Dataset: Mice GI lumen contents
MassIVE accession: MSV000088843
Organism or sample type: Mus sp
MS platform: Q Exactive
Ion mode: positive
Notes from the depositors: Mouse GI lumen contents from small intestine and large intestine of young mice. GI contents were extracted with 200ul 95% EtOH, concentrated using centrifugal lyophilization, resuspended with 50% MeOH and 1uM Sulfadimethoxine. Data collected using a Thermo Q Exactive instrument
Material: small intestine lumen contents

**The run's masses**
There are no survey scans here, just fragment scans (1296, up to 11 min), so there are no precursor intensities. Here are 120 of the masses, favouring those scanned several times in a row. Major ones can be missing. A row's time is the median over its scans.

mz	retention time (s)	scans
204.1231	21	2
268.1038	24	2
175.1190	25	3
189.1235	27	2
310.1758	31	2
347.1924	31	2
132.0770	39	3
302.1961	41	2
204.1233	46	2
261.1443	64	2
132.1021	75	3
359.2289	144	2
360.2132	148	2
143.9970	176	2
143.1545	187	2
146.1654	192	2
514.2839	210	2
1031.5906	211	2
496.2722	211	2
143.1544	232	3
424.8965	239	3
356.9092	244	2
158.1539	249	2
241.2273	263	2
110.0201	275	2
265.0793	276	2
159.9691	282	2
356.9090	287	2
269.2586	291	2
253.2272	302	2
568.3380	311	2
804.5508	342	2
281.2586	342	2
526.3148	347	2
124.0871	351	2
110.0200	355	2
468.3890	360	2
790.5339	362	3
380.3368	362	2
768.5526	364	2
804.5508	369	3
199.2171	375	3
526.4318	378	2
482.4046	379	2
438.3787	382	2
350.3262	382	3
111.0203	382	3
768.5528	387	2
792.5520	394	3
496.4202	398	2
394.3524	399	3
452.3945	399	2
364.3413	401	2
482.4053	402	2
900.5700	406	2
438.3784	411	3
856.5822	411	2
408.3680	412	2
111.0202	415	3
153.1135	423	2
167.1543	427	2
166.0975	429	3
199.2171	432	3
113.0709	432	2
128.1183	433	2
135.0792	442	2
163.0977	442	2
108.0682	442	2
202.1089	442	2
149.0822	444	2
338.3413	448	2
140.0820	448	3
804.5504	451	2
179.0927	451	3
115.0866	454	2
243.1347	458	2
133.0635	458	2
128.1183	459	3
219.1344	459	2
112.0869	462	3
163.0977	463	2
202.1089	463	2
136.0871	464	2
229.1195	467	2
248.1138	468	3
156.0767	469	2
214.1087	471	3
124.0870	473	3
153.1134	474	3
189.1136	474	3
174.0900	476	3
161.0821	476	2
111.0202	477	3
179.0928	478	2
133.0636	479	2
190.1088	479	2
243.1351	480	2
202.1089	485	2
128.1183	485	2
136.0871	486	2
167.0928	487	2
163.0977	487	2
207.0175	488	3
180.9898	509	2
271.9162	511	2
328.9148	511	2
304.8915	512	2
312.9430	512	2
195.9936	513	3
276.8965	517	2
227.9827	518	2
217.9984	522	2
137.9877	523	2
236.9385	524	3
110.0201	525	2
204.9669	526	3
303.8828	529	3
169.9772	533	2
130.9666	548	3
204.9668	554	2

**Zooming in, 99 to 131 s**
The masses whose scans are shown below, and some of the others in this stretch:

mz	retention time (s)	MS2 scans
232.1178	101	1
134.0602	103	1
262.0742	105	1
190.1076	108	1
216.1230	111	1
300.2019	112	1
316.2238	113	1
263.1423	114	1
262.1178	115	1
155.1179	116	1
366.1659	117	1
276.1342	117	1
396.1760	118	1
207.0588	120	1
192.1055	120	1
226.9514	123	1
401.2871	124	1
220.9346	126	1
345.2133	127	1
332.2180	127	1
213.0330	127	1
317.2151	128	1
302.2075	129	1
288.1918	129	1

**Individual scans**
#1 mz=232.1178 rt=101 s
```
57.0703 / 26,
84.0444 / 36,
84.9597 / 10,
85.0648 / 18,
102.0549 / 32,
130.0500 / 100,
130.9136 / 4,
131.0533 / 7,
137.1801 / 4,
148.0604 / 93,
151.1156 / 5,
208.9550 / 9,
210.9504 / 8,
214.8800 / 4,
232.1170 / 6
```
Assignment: C10H18NO5+; most likely C10H17NO5 as [M+H]+. No structure assigned. (p = 0.99). Likely class: Carboxylic acids and derivatives.
Assigned peaks:
  57.0703 = C4H9+ (C6H9NO5 lost)
  84.0444 = C4H6NO+ (C6H12O4 lost)
  85.0648 = C5H9O+ (C5H9NO4 lost)
  102.0549 = C4H8NO2+ (C6H10O3 lost)
  130.0500 = C5H8NO3+ (C5H10O2 lost)
  148.0604 = C5H10NO4+ (C5H8O lost)
  232.1170 = precursor
Possible structures for C10H17NO5 [M+H]+ (probability):
  CC(C)CC(=O)NC(CCC(=O)O)C(=O)O, p=32%
  Glu-C5:0, CCCCC(=O)NC(CCC(=O)O)C(=O)O (in silico), p=3%
  something else, p=65%

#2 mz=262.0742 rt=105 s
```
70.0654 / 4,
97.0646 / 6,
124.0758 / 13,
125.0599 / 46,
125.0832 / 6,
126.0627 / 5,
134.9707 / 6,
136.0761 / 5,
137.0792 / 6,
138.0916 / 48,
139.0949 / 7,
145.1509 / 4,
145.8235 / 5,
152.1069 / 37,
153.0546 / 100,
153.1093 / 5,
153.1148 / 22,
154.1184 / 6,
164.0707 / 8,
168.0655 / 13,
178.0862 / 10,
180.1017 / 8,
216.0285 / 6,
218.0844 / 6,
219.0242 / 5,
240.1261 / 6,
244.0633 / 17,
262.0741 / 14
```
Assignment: C10H16NO5S+; most likely C10H15NO5S as [M+H]+. No structure assigned. (p = 0.91).
Assigned peaks:
  70.0654 = C4H8N+ (C6H8O5S lost)
  97.0646 = C6H9O+ (C4H7NO4S lost)
  124.0758 = C7H10NO+ (C3H6O4S lost)
  125.0599 = C7H9O2+ (C3H7NO3S lost)
  136.0761 = C8H10NO+ (C2H6O4S lost)
  138.0916 = C8H12NO+ (C2H4O4S lost)
  152.1069 = C9H14NO+ (CH2O4S lost)
  153.0546 = C8H9O3+ (C2H7NO2S lost)
  164.0707 = C9H10NO2+
  168.0655 = C8H10NO3+ (C2H6O2S lost)
  178.0862 = C10H12NO2+
  180.1017 = C10H14NO2+ (H2O3S lost)
  218.0844 = C9H16NO3S+ (CO2 lost)
  244.0633 = C10H14NO4S+ (H2O lost)
  262.0741 = precursor

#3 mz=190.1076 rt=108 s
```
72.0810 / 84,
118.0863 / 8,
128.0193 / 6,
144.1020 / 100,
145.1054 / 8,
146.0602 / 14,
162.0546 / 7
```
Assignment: Composition C8H16NO4+; not identified further. (p = 1.00). Likely class: Carboxylic acids and derivatives.
Assigned peaks:
  72.0810 = C4H10N+ (C4H6O4 lost)
  118.0863 = C5H12NO2+ (C3H4O2 lost)
  144.1020 = C7H14NO2+ (CH2O2 lost)

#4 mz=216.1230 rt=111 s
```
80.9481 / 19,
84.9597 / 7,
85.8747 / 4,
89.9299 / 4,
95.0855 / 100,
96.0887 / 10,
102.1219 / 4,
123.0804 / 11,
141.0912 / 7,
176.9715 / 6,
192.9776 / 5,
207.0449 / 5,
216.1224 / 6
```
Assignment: Composition C10H18NO4+; not identified further. (p = 0.99).
Assigned peaks:
  95.0855 = C7H11+ (C3H7NO4 lost)
  123.0804 = C8H11O+ (C2H7NO3 lost)
  141.0912 = C8H13O2+ (C2H5NO2 lost)
  216.1224 = precursor

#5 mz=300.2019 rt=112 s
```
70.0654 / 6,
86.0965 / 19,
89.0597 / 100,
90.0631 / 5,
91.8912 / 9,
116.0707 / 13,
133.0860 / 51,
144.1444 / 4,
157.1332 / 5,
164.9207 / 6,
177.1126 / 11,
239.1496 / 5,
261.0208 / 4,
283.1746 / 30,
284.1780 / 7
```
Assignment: Best structure, with high confidence: Hexaethylene glycol, OCCOCCOCCOCCOCCOCCO (C12H26O7, [M+NH4]+). (p = 0.97). Likely class: Organooxygen compounds.
Assigned peaks:
  89.0597 = C4H9O2+
  133.0860 = C6H13O3+
  239.1496 = C10H23O6+ (C2H7NO lost)
  283.1746 = C12H27O7+ (NH3 lost)
Possible structures for C12H26O7 [M+NH4]+ (probability):
  Hexaethylene glycol, OCCOCCOCCOCCOCCOCCO, p=97%
  something else, p=3%

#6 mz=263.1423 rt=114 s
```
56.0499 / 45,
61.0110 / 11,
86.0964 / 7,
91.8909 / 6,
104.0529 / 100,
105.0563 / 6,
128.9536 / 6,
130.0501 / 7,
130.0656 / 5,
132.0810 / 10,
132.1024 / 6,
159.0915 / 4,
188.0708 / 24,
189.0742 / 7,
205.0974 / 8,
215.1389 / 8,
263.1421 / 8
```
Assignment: C11H23N2O3S+; most likely C11H22N2O3S as [M+H]+. No structure assigned. (p = 0.94). Likely class: Carboxylic acids and derivatives.
Assigned peaks:
  56.0499 = C3H6N+
  61.0110 = C2H5S+
  86.0964 = C5H12N+ (C6H11NO3S lost)
  104.0529 = C4H10NS+ (C7H13NO3 lost)
  130.0501 = C5H8NO3+ (C6H15NS lost)
  130.0656 = C9H8N+
  132.0810 = C9H10N+
  132.1024 = C6H14NO2+ (C5H9NOS lost)
  159.0915 = C10H11N2+
  215.1389 = C10H19N2O3+ (CH4S lost)
  263.1421 = precursor

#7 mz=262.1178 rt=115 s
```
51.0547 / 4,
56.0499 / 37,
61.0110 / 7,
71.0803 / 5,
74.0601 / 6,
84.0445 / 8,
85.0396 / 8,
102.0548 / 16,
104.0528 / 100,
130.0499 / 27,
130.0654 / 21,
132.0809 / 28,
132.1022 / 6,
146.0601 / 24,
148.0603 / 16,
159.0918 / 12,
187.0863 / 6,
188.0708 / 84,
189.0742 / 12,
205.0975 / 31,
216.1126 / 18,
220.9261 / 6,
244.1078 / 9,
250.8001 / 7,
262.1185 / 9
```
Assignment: Composition C13H16N3O3+; not identified further. (p = 0.99). Likely class: Carboxylic acids and derivatives.
Assigned peaks:
  56.0499 = C3H6N+
  74.0601 = C3H8NO+ (C10H8N2O2 lost)
  84.0445 = C4H6NO+ (C9H10N2O2 lost)
  85.0396 = C3H5N2O+ (C10H11NO2 lost)
  102.0548 = C4H8NO2+ (C9H8N2O lost)
  130.0499 = C5H8NO3+ (C8H8N2 lost)
  130.0654 = C9H8N+ (C4H8N2O3 lost)
  132.0809 = C9H10N+ (C4H6N2O3 lost)
  146.0601 = C9H8NO+ (C4H8N2O2 lost)
  159.0918 = C10H11N2+ (C3H5NO3 lost)
  187.0863 = C11H11N2O+ (C2H5NO2 lost)
  188.0708 = C11H10NO2+ (C2H6N2O lost)
  205.0975 = C11H13N2O2+ (C2H3NO lost)
  216.1126 = C12H14N3O+ (CH2O2 lost)
  244.1078 = C13H14N3O2+ (H2O lost)
  262.1185 = precursor

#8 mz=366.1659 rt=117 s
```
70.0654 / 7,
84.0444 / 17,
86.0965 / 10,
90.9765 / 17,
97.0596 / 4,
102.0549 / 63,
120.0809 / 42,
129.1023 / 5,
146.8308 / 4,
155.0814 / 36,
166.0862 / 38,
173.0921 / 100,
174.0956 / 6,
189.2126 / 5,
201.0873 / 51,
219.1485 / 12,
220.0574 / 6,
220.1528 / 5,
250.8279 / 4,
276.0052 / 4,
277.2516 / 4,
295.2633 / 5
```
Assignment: [M+H]+ of C17H23N3O6; a weak lead is Glu-Ala-Phe, CC(NC(=O)C(N)CCC(=O)O)C(=O)NC(Cc1ccccc1)C(=O)O or something close to it. (p = 0.52).
Assigned peaks:
  70.0654 = C4H8N+
  84.0444 = C4H6NO+
  86.0965 = C5H12N+
  102.0549 = C4H8NO2+
  120.0809 = C8H10N+
  129.1023 = C6H13N2O+
  155.0814 = C7H11N2O2+
  166.0862 = C9H12NO2+
  173.0921 = C7H13N2O3+ (C10H11NO3 lost)
  201.0873 = C8H13N2O4+ (C9H11NO2 lost)
  219.1485 = C13H19N2O+ (C4H5NO5 lost)
  220.0574 = C6H10N3O6+ (C11H14 lost)
Possible structures for C17H23N3O6 [M+H]+ (probability):
  Glu-Ala-Phe, CC(NC(=O)C(N)CCC(=O)O)C(=O)NC(Cc1ccccc1)C(=O)O, p=19%
  Ala-Glu-Phe, CC(N)C(=O)NC(CCC(=O)O)C(=O)NC(Cc1ccccc1)C(=O)O, p=9%
  something else, p=72%

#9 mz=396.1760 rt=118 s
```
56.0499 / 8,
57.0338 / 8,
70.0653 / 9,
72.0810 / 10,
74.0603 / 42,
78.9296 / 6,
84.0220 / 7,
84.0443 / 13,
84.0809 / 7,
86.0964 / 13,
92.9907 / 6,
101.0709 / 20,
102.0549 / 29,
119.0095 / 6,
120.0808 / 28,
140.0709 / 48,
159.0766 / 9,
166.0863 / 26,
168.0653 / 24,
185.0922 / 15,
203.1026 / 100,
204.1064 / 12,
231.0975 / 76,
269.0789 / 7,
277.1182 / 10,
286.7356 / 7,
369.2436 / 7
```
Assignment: [M+H]+ of C18H25N3O7; a weak lead is Thr-Glu-Phe, CC(O)C(N)C(=O)NC(CCC(=O)O)C(=O)NC(Cc1ccccc1)C(=O)O or something close to it. (p = 0.67). Likely class: Carboxylic acids and derivatives.
Assigned peaks:
  56.0499 = C3H6N+
  57.0338 = C3H5O+
  70.0653 = C4H8N+
  72.0810 = C4H10N+
  74.0603 = C3H8NO+
  84.0443 = C4H6NO+
  84.0809 = C5H10N+
  86.0964 = C5H12N+
  101.0709 = C4H9N2O+
  102.0549 = C4H8NO2+
  119.0095 = C2H3N2O4+
  120.0808 = C8H10N+
  140.0709 = C7H10NO2+
  159.0766 = C6H11N2O3+
  166.0863 = C9H12NO2+
  168.0653 = C8H10NO3+
  185.0922 = C8H13N2O3+
  203.1026 = C8H15N2O4+ (C10H11NO3 lost)
  231.0975 = C9H15N2O5+ (C9H11NO2 lost)
  277.1182 = C14H17N2O4+ (C4H9NO3 lost)

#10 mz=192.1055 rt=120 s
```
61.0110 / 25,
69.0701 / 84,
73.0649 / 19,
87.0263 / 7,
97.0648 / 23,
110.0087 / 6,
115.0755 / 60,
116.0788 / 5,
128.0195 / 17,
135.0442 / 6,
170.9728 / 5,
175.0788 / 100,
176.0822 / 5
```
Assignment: Composition C8H18NO2S+; not identified further. (p = 1.00).
Assigned peaks:
  61.0110 = C2H5S+ (C6H13NO2 lost)
  69.0701 = C5H9+ (C3H9NO2S lost)
  73.0649 = C4H9O+ (C4H9NOS lost)
  87.0263 = C4H7S+ (C4H11NO2 lost)
  97.0648 = C6H9O+
  115.0755 = C6H11O2+ (C2H7NS lost)
  175.0788 = C8H15O2S+ (NH3 lost)

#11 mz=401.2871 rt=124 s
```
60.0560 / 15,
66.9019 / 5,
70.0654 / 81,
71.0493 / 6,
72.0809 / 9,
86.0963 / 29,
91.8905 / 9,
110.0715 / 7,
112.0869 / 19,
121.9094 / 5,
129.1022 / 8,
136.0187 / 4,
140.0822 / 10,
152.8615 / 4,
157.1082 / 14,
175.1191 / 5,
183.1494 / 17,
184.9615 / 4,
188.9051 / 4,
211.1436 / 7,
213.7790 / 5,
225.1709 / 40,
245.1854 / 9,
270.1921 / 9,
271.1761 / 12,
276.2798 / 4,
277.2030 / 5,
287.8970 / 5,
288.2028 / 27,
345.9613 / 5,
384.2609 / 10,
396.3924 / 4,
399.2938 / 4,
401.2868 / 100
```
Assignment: C18H37N6O4+; most likely C18H36N6O4 as [M+H]+. No structure assigned. (p = 0.95). Likely class: Polypeptides.
Assigned peaks:
  70.0654 = C4H8N+
  71.0493 = C4H7O+
  72.0809 = C4H10N+
  86.0963 = C5H12N+
  110.0715 = C5H8N3+
  112.0869 = C5H10N3+
  129.1022 = C6H13N2O+
  140.0822 = C6H10N3O+
  157.1082 = C6H13N4O+
  175.1191 = C6H15N4O2+
  183.1494 = C10H19N2O+
  211.1436 = C11H19N2O2+ (C7H18N4O2 lost)
  225.1709 = C11H21N4O+ (C7H16N2O3 lost)
  245.1854 = C12H25N2O3+ (C6H12N4O lost)
  270.1921 = C12H24N5O2+ (C6H13NO2 lost)
  271.1761 = C12H23N4O3+ (C6H14N2O lost)
  277.2030 = C15H25N4O+
  288.2028 = C12H26N5O3+ (C6H11NO lost)
  384.2609 = C18H34N5O4+ (NH3 lost)
  401.2868 = precursor
Possible structures for C18H36N6O4 [M+H]+ (probability):
  Arg-Ile-Ile, CCC(C)C(NC(=O)C(NC(=O)C(N)CCCN=C(N)N)C(C)CC)C(=O)O, p=8%
  Arg-Ile-Leu, CCC(C)C(NC(=O)C(N)CCCN=C(N)N)C(=O)NC(CC(C)C)C(=O)O, p=4%
  Arg-Leu-Ile, CCC(C)C(NC(=O)C(CC(C)C)NC(=O)C(N)CCCN=C(N)N)C(=O)O, p=4%
  something else, p=84%

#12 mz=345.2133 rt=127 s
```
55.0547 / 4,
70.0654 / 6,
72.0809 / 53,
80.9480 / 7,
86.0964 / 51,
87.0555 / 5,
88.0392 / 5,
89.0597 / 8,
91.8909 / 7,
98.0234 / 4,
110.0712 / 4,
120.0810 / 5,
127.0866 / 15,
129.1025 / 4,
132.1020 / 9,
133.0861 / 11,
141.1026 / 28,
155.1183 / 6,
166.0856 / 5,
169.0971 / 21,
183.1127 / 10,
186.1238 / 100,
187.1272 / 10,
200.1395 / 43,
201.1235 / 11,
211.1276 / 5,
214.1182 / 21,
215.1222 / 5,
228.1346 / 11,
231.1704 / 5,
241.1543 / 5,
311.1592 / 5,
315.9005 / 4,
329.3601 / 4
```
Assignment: C15H29N4O5+; most likely C15H28N4O5 as [M+H]+. No structure assigned. (p = 0.96).
Assigned peaks:
  55.0547 = C4H7+
  70.0654 = C4H8N+
  72.0809 = C4H10N+
  86.0964 = C5H12N+
  87.0555 = C3H7N2O+
  88.0392 = C3H6NO2+
  89.0597 = C4H9O2+
  98.0234 = C4H4NO2+
  110.0712 = C5H8N3+
  120.0810 = C8H10N+
  127.0866 = C6H11N2O+
  129.1025 = C6H13N2O+
  132.1020 = C6H14NO2+
  133.0861 = C6H13O3+
  141.1026 = C7H13N2O+
  155.1183 = C8H15N2O+ (C7H14N2O4 lost)
  166.0856 = C9H12NO2+ (C6H17N3O3 lost)
  169.0971 = C8H13N2O2+ (C7H16N2O3 lost)
  183.1127 = C9H15N2O2+ (C6H14N2O3 lost)
  186.1238 = C8H16N3O2+ (C7H13NO3 lost)
  200.1395 = C9H18N3O2+ (C6H11NO3 lost)
  201.1235 = C9H17N2O3+ (C6H12N2O2 lost)
  214.1182 = C9H16N3O3+ (C6H13NO2 lost)
  228.1346 = C10H18N3O3+ (C5H11NO2 lost)
  231.1704 = C11H23N2O3+ (C4H6N2O2 lost)
  241.1543 = C12H21N2O3+ (C3H8N2O2 lost)
Possible structures for C15H28N4O5 [M+H]+ (probability):
  Asn-Val-Ile, CCC(C)C(NC(=O)C(NC(=O)C(N)CC(N)=O)C(C)C)C(=O)O, p=11%
  Asn-Val-Leu, CC(C)CC(NC(=O)C(NC(=O)C(N)CC(N)=O)C(C)C)C(=O)O, p=5%
  something else, p=84%

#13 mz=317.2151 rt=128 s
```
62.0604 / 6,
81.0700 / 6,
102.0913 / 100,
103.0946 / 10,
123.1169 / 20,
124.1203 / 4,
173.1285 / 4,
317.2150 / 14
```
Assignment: C16H30NO5+; most likely C16H29NO5 as [M+H]+. No structure assigned. The selected precursor is its M+1 isotope peak. (p = 0.72)

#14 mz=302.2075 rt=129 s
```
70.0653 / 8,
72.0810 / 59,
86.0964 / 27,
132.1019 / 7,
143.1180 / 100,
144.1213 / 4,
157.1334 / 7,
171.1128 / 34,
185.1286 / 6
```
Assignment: C14H28N3O4+; most likely C14H27N3O4 as [M+H]+. No structure assigned. (p = 0.99).
Assigned peaks:
  70.0653 = C4H8N+
  72.0810 = C4H10N+
  86.0964 = C5H12N+
  132.1019 = C6H14NO2+ (C8H14N2O2 lost)
  143.1180 = C7H15N2O+ (C7H13NO3 lost)
  157.1334 = C8H17N2O+ (C6H11NO3 lost)
  171.1128 = C8H15N2O2+ (C6H13NO2 lost)
  185.1286 = C9H17N2O2+ (C5H11NO2 lost)
Possible structures for C14H27N3O4 [M+H]+ (probability):
  Ala-Val-Ile, CCC(C)C(NC(=O)C(NC(=O)C(C)N)C(C)C)C(=O)O, p=18%
  Ala-Val-Leu, CC(C)CC(NC(=O)C(NC(=O)C(C)N)C(C)C)C(=O)O, p=12%
  something else, p=70%

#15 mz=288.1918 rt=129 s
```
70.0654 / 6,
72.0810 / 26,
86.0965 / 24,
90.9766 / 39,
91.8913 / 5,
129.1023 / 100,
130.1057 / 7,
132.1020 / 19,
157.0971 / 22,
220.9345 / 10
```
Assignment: C13H26N3O4+; most likely C13H25N3O4 as [M+H]+. No structure assigned. (p = 0.96). Likely class: Carboxylic acids and derivatives.
Assigned peaks:
  70.0654 = C4H8N+
  72.0810 = C4H10N+
  86.0965 = C5H12N+
  129.1023 = C6H13N2O+ (C7H13NO3 lost)
  132.1020 = C6H14NO2+ (C7H12N2O2 lost)
  157.0971 = C7H13N2O2+ (C6H13NO2 lost)
Possible structures for C13H25N3O4 [M+H]+ (probability):
  Gly-Val-Leu, CC(C)CC(NC(=O)C(NC(=O)CN)C(C)C)C(=O)O, p=32%
  Gly-Val-Ile, CCC(C)C(NC(=O)C(NC(=O)CN)C(C)C)C(=O)O, p=7%
  something else, p=61%

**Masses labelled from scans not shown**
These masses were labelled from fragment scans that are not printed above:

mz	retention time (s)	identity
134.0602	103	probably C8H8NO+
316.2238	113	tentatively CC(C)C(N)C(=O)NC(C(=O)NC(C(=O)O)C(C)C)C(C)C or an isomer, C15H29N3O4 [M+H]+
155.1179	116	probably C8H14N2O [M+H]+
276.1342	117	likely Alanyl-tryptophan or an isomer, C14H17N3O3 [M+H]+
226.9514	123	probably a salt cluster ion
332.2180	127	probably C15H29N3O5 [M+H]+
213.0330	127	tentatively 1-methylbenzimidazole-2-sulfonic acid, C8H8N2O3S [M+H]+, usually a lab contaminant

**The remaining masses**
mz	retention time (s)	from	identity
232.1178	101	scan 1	probably C10H17NO5 [M+H]+
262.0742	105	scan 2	probably C10H15NO5S [M+H]+
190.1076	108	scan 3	C8H16NO4+
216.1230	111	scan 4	C10H18NO4+
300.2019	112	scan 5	Hexaethylene glycol, C12H26O7 [M+NH4]+, usually a lab contaminant
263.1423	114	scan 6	probably C11H22N2O3S [M+H]+
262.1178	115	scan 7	C13H16N3O3+
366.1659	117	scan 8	tentatively Glu-Ala-Phe or an isomer, C17H23N3O6 [M+H]+
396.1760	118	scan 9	tentatively Thr-Glu-Phe or an isomer, C18H25N3O7 [M+H]+
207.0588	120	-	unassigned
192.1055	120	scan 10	C8H18NO2S+
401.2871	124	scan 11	probably C18H36N6O4 [M+H]+
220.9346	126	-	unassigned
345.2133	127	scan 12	probably C15H28N4O5 [M+H]+
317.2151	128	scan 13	perhaps an isotope peak of C16H30NO5+
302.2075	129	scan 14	probably C14H27N3O4 [M+H]+
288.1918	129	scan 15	probably C13H25N3O4 [M+H]+